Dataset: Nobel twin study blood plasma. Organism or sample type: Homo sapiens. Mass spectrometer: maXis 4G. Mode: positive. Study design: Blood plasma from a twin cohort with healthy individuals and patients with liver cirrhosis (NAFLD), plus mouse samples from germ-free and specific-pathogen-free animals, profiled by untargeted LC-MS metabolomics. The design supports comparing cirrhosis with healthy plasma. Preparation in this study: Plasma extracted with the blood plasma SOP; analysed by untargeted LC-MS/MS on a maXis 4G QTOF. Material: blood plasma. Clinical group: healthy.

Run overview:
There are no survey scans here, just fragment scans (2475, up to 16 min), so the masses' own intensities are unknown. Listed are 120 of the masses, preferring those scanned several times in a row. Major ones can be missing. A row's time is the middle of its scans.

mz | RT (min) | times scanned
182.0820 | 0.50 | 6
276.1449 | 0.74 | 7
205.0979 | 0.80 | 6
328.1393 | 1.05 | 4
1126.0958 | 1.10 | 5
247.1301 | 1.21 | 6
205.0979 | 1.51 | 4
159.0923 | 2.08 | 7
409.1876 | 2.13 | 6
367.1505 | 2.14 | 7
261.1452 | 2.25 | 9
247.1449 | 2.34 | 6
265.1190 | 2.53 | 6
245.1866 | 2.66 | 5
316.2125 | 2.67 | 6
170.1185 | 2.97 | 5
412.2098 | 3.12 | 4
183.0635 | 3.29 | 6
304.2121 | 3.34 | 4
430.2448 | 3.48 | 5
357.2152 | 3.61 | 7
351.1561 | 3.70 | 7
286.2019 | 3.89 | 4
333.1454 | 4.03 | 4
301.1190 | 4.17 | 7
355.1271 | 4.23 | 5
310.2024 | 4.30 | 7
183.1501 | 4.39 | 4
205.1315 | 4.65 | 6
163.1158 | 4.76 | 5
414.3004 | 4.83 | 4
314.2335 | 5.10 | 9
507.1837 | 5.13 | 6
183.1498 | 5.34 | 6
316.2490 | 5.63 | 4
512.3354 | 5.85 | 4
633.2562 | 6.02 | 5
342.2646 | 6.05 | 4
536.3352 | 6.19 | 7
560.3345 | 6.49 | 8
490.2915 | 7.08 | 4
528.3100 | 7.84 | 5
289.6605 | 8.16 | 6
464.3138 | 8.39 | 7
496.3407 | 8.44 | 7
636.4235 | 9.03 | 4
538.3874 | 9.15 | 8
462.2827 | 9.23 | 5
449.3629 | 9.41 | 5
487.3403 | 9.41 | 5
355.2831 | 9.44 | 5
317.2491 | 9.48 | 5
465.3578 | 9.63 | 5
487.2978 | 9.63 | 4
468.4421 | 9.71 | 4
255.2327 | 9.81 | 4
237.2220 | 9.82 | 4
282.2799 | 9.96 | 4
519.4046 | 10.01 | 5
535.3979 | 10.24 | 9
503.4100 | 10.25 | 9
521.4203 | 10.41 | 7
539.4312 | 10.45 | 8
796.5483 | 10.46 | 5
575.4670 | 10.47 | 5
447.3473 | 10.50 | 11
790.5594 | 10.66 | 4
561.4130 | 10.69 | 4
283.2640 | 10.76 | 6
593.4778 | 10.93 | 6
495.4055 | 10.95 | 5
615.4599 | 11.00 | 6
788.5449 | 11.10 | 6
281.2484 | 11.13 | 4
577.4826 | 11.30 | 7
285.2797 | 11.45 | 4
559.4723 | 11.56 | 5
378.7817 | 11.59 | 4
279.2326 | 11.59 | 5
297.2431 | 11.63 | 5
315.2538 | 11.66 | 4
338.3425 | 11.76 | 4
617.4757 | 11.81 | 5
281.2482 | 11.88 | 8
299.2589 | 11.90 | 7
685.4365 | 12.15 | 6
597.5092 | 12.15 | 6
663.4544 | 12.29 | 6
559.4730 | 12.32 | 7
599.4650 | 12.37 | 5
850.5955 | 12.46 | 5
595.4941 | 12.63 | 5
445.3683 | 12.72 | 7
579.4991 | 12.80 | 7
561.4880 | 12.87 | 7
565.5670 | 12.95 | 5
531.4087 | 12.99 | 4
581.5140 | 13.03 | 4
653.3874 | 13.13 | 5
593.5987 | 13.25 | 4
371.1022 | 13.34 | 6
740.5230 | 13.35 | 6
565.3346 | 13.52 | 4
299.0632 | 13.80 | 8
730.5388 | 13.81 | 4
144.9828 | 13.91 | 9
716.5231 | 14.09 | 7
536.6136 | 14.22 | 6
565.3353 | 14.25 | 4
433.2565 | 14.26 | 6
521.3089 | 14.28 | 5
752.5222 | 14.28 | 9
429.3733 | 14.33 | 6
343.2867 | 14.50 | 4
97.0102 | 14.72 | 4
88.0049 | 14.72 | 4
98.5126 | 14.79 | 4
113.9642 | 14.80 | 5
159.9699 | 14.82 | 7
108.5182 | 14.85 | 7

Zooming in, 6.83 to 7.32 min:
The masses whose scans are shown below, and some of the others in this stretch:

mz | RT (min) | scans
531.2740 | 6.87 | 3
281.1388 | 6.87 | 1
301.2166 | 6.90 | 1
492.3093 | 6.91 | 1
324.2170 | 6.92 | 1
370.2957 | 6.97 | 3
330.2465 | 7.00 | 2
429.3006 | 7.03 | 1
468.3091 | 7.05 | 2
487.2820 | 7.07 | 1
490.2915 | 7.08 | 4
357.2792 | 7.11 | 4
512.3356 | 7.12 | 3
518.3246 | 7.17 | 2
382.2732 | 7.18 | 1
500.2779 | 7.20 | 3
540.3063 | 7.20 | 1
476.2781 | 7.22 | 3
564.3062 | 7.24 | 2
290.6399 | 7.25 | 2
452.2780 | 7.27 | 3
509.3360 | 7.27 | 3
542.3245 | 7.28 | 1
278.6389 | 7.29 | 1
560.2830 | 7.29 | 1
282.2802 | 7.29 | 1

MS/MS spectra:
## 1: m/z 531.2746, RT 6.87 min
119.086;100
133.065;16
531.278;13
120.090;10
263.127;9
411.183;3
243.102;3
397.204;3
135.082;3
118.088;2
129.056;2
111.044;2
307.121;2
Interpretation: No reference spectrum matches. Tentative formulas, best first: C25H43N2O8S+ 0.09. Small ions: 119.086 C9H11+.

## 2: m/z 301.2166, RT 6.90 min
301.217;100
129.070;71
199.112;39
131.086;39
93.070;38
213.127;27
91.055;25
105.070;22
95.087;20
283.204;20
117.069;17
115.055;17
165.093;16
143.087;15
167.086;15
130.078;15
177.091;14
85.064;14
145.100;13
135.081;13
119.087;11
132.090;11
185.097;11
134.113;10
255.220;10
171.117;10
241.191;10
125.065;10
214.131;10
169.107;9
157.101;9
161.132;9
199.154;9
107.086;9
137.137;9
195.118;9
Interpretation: Ion formula C20H29O2+; adduct and structure open.
Peak formulas, by exact mass: 85.064 C5H9O+; 91.055 C7H7+; 93.070 C7H9+; 105.070 C8H9+; 107.086 C8H11+; 115.055 C9H7+; 119.087 C9H11+; 129.070 C10H9+; 130.078 C10H10+•; 131.086 C10H11+; 135.081 C9H11O+; 143.087 C11H11+; 157.101 C12H13+; 165.093 C10H13O2+; 171.117 C13H15+; 185.097 C13H13O+; 199.112 C14H15O+; 213.127 C15H17O+; 301.217 C20H29O2+ precursor

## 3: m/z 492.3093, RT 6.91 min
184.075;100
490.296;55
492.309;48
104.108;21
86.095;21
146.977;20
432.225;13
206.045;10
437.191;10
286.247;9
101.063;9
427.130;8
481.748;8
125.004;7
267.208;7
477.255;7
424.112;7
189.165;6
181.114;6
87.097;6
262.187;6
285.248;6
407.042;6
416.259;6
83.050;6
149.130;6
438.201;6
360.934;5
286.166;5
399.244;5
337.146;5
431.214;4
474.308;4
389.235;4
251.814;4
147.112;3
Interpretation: [M+H]+ of LPC 16:2, C24H46NO7P (rule-based lipid annotation).
Peak formulas, by exact mass: 83.050 C5H7O+; 104.108 C5H14NO+; 184.075 C12H10NO+; 189.165 C14H21+; 206.045 C10H8NO4+; 416.259 C21H39NO5P+; 492.309 C24H47NO7P+ precursor

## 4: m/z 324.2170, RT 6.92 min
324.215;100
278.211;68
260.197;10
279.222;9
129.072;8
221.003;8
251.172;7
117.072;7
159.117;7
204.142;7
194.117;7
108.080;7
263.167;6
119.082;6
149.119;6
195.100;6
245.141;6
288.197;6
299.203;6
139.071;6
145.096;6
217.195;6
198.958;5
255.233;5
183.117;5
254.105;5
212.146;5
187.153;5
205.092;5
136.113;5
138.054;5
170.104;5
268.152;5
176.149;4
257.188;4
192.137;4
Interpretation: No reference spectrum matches. No formula scored well. Small ions: 159.117 C12H15+, 136.113 C9H14N+, 108.080 C7H10N+.

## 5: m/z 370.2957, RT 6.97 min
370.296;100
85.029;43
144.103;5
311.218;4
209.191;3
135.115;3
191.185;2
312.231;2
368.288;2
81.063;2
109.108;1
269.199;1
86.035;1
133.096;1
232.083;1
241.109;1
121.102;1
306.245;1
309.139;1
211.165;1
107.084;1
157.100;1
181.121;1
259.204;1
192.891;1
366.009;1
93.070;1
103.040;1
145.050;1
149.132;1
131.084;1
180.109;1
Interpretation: Ion formula C21H40NO4+; adduct and structure open. A better scan would help confirm this.
Peak formulas, by exact mass: 85.029 C4H5O2+; 144.103 C7H14NO2+; 209.191 C14H25O+; 370.296 C21H40NO4+ precursor

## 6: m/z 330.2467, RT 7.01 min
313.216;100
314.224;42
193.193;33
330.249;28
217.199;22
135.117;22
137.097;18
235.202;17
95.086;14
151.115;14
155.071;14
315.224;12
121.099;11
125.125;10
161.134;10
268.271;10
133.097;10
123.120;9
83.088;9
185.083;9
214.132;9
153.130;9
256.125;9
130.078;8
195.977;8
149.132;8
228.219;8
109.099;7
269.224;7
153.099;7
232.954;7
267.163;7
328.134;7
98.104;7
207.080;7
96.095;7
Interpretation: Tentative composition C18H36NO2S+. A better scan would help confirm this.

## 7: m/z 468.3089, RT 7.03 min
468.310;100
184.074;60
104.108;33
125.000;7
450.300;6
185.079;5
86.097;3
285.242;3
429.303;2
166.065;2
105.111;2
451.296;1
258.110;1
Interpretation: lysophosphatidylcholine; LPC 14:0; C22H46NO7P; [M+H]+. Branching and the place of the chain on the backbone are not determined.
Peak formulas, by exact mass: 86.097 C5H12N+; 104.108 C5H14NO+; 125.000 C2H6O4P+; 184.074 C5H15NO4P+; 285.242 C17H33O3+; 450.300 C22H45NO6P+; 468.310 C22H47NO7P+ precursor

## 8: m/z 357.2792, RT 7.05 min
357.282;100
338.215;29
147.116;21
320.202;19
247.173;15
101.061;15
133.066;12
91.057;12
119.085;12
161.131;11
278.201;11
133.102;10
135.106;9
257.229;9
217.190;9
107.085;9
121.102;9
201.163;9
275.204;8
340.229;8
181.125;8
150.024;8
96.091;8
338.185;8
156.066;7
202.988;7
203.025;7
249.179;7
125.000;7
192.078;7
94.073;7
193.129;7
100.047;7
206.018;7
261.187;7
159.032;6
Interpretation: Ion formula C24H37O2+; adduct and structure open. A better scan would help confirm this.

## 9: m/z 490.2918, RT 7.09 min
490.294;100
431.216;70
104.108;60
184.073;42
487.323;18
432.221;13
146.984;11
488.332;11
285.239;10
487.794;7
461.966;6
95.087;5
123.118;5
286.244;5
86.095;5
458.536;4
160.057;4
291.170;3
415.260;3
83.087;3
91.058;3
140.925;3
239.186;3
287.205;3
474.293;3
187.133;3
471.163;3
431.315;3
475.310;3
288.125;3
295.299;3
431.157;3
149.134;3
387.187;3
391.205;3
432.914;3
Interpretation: Appears at about the same time as scan 7, and together they fit one molecule, C22H46NO7P, as [M+H]+ there and [M+Na]+ here. A weak lead: LPC 14:0, C22H46NO7P, [M+Na]+.

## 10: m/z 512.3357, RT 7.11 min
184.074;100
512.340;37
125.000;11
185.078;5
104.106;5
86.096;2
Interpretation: A weak lead: LPC 16:0;O, C24H50NO8P, [M+H]+.
Peak formulas, by exact mass: 125.000 C2H6O4P+; 184.074 C5H15NO4P+; 512.340 C24H51NO8P+ precursor

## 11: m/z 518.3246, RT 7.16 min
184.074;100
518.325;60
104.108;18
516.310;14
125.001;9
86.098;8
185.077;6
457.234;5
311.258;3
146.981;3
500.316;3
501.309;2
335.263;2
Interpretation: Likely formula C26H48NO7P ([M+H]+, ion C26H49NO7P+). Class: Glycerophospholipids.
Peak formulas, by exact mass: 86.098 C5H12N+; 104.108 C5H14NO+; 125.001 C2H6O4P+; 184.074 C5H15NO4P+; 518.325 C26H49NO7P+ precursor

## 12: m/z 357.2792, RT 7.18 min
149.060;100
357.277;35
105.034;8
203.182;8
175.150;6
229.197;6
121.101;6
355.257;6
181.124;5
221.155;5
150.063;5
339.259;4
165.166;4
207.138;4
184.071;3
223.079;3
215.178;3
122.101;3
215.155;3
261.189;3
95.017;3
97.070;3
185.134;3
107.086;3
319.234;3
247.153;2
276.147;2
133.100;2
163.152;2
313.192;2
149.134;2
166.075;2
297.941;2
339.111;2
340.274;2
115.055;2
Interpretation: Tentative composition C24H37O2+.
Peak formulas, by exact mass: 105.034 C7H5O+; 149.060 C9H9O2+; 181.124 C11H17O2+; 221.155 C14H21O2+; 229.197 C17H25+; 357.277 C24H37O2+ precursor

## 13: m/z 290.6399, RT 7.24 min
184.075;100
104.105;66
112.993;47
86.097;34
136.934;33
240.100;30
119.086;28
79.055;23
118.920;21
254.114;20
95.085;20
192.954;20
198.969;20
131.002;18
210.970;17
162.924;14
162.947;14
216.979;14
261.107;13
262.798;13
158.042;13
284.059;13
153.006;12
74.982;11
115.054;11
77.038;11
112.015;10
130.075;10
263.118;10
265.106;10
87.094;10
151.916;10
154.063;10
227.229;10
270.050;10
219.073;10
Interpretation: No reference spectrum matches. No formula scored well. Small ions: 86.097 C5H12N+, 79.055 C6H7+.

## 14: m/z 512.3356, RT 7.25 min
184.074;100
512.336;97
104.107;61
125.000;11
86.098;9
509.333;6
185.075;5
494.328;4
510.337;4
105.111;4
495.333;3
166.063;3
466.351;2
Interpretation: A weak lead: LPC 16:0;O, C24H50NO8P, [M+H]+.
Peak formulas, by exact mass: 86.098 C5H12N+; 104.107 C5H14NO+; 125.000 C2H6O4P+; 184.074 C5H15NO4P+; 494.328 C24H49NO7P+; 512.336 C24H51NO8P+ precursor

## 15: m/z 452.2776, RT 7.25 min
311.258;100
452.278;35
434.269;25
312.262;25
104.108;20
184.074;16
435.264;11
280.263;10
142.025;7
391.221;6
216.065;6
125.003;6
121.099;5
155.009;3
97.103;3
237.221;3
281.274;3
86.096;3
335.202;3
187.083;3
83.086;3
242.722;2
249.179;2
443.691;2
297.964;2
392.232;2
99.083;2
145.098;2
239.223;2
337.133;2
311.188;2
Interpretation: Ion formula C21H43NO7P+; adduct and structure open. Class: Glycerophospholipids.
Peak formulas, by exact mass: 104.108 C5H14NO+; 184.074 C5H15NO4P+; 216.065 C5H15NO6P+; 280.263 C18H34NO+; 311.258 C19H35O3+; 434.269 C21H41NO6P+; 452.278 C21H43NO7P+ precursor

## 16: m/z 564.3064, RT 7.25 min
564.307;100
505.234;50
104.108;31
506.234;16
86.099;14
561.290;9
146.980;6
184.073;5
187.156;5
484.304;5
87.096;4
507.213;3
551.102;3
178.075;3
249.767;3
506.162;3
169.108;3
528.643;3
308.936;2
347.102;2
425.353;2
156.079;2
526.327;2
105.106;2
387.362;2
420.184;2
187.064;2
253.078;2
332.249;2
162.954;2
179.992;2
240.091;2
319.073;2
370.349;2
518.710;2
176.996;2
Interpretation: Probably LPC 20:5, C28H48NO7P, as [M+Na]+.
Peak formulas, by exact mass: 104.108 C5H14NO+; 347.102 C16H21NaO5P+; 387.362 C25H48NaO+; 505.234 C25H39NaO7P+; 564.307 C28H48NNaO7P+ precursor

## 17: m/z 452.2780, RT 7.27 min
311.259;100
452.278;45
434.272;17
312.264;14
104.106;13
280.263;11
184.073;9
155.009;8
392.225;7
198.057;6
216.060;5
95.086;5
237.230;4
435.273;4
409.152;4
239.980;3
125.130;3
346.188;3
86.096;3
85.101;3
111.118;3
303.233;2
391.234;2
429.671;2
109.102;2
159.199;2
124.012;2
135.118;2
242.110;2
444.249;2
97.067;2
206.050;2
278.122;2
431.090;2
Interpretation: Ion formula C21H43NO7P+; adduct and structure open. A better scan would help confirm this.
Peak formulas, by exact mass: 95.086 C7H11+; 280.263 C18H34NO+; 311.259 C19H35O3+; 452.278 C21H43NO7P+ precursor

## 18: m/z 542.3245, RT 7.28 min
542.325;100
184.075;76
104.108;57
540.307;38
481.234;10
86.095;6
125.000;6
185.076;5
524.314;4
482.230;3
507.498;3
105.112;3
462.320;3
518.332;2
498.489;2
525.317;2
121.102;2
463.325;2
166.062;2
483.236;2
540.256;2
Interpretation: Appears at about the same time as scan 16, and the two masses fit one molecule, C28H48NO7P, as [M+Na]+ there and [M+H]+ here. Lipid: LPC 20:5 (C28H48NO7P, [M+H]+). The chain is known only by its carbons and double bonds.
Peak formulas, by exact mass: 104.108 C5H14NO+; 125.000 C2H6O4P+; 184.075 C5H15NO4P+; 524.314 C28H47NO6P+; 542.325 C28H49NO7P+ precursor

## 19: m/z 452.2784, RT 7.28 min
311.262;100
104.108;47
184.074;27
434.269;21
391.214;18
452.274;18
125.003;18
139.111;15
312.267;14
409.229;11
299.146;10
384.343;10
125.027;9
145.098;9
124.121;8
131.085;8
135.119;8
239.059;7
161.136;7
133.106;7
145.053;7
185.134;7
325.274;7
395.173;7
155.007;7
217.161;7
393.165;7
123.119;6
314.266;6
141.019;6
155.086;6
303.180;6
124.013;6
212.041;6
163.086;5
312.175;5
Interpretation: Ion formula C21H43NO7P+; adduct and structure open.

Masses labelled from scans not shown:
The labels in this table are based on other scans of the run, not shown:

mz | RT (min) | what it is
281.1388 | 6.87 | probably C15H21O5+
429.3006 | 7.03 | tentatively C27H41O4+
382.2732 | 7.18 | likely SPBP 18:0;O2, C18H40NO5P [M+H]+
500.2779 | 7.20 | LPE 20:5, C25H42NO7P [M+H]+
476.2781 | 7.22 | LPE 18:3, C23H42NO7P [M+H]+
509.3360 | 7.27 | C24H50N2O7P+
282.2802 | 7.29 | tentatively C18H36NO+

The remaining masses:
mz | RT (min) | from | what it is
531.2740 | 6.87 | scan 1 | unassigned
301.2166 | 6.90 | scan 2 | C20H29O2+
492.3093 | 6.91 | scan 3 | LPC 16:2, C24H46NO7P [M+H]+
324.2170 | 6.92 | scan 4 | unassigned
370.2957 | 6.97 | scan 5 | probably C21H40NO4+
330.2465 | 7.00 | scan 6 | tentatively C18H36NO2S+
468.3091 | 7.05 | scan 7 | LPC 14:0, C22H46NO7P [M+H]+
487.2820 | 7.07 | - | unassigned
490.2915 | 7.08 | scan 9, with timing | probably [M+Na]+ of the molecule that gives 468.3091 (LPC 14:0)
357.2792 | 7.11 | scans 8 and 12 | probably C24H37O2+
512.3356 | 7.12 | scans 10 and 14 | tentatively LPC 16:0;O, C24H50NO8P [M+H]+
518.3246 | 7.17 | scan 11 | probably C26H48NO7P [M+H]+
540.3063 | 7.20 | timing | probably [M+Na]+ of the molecule that gives 518.3246 (C26H48NO7P)
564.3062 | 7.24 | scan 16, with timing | probably [M+Na]+ of the molecule that gives 542.3245 (LPC 20:5)
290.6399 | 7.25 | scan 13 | unassigned
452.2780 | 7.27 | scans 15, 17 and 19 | C21H43NO7P+
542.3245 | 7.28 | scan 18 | LPC 20:5, C28H48NO7P [M+H]+
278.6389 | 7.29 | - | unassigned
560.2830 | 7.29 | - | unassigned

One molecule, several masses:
- At 7.05 min, 2 masses probably come from one molecule, LPC 14:0 (C22H46NO7P): 468.3091 [M+H]+ and 490.2915 [M+Na]+.
- At 7.17 min, 2 masses probably come from one molecule, C26H48NO7P: 518.3246 [M+H]+ and 540.3063 [M+Na]+.
- At 7.28 min, 2 masses probably come from one molecule, LPC 20:5 (C28H48NO7P): 542.3245 [M+H]+ and 564.3062 [M+Na]+.